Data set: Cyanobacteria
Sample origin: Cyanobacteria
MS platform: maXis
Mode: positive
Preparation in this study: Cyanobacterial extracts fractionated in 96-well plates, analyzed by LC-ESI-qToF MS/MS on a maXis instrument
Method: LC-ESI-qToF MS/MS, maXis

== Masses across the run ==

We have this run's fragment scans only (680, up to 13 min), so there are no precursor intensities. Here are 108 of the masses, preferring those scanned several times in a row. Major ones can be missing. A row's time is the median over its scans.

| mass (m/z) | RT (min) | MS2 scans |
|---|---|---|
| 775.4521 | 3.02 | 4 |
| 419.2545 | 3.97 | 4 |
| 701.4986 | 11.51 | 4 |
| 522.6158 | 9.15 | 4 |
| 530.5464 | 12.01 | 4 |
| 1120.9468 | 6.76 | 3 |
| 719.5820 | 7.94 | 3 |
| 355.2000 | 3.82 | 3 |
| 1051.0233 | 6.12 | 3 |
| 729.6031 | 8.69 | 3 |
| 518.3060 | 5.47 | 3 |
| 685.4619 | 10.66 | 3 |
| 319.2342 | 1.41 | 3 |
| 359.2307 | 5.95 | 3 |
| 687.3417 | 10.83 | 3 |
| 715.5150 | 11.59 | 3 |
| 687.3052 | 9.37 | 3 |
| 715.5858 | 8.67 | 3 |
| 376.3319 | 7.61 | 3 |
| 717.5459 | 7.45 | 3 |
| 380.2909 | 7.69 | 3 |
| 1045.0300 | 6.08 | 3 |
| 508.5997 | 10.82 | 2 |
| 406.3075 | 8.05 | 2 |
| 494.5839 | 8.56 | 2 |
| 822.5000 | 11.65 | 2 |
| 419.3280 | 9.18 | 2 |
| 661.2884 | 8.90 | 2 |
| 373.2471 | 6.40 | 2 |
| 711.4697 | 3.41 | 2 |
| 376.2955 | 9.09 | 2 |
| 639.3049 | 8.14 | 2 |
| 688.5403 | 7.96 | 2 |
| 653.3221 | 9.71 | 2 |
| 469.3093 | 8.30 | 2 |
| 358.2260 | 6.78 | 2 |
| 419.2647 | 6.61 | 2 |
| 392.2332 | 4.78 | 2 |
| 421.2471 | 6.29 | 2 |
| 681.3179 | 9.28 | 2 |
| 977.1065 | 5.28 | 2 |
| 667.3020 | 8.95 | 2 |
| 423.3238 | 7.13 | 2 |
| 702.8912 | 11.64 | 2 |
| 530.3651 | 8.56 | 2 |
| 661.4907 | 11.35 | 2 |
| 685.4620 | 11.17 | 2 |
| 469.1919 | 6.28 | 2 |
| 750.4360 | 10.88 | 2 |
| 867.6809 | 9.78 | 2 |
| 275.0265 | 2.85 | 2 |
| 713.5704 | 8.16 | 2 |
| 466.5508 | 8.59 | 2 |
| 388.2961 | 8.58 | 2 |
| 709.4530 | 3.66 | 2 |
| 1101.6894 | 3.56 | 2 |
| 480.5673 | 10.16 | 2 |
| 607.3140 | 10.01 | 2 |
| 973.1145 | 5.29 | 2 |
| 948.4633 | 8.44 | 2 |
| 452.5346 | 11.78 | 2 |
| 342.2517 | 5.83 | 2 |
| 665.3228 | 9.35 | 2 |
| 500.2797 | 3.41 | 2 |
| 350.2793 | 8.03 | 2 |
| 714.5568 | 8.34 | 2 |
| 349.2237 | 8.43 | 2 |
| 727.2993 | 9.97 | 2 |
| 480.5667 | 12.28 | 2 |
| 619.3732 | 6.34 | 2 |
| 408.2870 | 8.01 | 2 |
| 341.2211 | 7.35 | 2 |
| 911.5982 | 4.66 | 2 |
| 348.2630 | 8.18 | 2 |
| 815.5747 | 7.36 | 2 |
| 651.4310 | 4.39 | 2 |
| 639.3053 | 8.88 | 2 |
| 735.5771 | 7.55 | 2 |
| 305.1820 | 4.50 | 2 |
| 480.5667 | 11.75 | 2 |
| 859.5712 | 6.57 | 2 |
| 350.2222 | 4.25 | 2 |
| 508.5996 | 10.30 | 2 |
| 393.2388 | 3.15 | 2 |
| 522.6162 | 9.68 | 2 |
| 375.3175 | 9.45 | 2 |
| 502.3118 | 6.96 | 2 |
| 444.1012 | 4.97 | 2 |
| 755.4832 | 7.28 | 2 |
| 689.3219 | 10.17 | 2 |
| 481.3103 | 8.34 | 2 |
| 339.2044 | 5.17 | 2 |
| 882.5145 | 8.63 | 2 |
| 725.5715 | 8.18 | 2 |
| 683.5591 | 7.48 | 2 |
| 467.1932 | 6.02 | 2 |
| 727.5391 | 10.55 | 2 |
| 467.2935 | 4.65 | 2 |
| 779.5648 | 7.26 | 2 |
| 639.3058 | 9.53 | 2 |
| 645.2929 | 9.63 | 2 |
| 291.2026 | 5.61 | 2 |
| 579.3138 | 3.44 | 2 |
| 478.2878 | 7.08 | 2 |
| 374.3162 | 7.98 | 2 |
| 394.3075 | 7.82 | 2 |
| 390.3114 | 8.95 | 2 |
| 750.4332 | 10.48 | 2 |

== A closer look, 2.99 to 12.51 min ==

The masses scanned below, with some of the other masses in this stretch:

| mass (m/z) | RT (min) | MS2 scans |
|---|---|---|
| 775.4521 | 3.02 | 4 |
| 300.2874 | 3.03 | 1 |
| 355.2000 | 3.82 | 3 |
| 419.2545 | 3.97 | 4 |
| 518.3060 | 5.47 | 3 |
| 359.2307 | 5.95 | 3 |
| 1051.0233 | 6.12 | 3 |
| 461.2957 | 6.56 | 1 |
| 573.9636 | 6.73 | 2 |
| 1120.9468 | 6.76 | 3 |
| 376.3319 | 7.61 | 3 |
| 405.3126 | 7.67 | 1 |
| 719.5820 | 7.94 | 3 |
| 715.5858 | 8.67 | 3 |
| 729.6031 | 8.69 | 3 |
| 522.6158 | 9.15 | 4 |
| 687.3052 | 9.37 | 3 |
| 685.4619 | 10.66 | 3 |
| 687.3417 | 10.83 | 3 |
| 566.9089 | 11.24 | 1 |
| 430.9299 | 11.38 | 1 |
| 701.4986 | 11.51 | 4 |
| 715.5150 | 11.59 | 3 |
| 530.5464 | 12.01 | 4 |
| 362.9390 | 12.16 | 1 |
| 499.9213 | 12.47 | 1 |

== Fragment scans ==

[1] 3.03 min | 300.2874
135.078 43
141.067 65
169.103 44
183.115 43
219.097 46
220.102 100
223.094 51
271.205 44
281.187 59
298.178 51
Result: Best ion formula, uncertain: C18H38NO2+. This scan alone may not settle the call. Some main peaks are unassigned, so the spectrum may be mixed.

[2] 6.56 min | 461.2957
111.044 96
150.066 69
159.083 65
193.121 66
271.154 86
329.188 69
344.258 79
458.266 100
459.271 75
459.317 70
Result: Best ion formula, uncertain: C33H37N2+. This ion alone may not settle the call. Some main peaks are unassigned, so the spectrum may be mixed.

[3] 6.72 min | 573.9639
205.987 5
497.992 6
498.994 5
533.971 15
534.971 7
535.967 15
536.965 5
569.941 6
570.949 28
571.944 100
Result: Reads as inorganic or metal-containing ion.

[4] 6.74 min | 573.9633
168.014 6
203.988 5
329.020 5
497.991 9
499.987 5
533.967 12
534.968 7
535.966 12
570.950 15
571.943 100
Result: Reads as inorganic or metal-containing ion.

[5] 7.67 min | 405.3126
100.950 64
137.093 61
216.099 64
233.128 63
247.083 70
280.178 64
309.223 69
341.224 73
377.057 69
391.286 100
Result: Best ion formula, uncertain: C27H42NaO+. This ion alone may not settle the call.

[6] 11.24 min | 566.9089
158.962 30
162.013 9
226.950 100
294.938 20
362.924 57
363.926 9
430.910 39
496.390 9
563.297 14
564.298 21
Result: Reads as inorganic or metal-containing ion. This scan alone may not settle the call.

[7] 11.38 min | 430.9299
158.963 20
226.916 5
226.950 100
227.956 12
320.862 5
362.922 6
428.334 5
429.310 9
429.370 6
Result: Reads as inorganic or metal-containing ion.

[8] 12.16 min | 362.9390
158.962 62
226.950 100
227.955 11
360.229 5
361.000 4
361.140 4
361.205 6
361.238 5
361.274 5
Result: Reads as inorganic or metal-containing ion.

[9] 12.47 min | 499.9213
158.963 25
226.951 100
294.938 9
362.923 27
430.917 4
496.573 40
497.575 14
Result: Reads as inorganic or metal-containing ion.

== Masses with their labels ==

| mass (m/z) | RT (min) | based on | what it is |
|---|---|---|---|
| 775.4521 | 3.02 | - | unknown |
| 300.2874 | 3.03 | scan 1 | tentatively C18H38NO2+ (the spectrum may be mixed) |
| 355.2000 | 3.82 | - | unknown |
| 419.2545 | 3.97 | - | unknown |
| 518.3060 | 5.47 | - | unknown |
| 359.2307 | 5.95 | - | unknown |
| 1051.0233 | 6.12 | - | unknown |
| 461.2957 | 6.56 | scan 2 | tentatively C33H37N2+ (the spectrum may be mixed) |
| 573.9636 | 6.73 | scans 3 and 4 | probably an inorganic or metal-containing ion |
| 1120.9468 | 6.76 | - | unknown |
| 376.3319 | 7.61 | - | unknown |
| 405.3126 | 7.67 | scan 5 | tentatively C27H42NaO+ |
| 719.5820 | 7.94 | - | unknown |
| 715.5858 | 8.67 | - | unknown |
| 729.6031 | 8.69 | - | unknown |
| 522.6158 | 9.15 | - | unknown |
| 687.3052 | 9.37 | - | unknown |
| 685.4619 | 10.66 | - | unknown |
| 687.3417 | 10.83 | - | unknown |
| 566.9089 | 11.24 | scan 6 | probably an inorganic or metal-containing ion |
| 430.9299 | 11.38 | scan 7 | probably an inorganic or metal-containing ion |
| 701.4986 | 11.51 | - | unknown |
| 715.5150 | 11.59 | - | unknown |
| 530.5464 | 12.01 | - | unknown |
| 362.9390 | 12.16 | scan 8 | probably an inorganic or metal-containing ion |
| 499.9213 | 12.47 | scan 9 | probably an inorganic or metal-containing ion |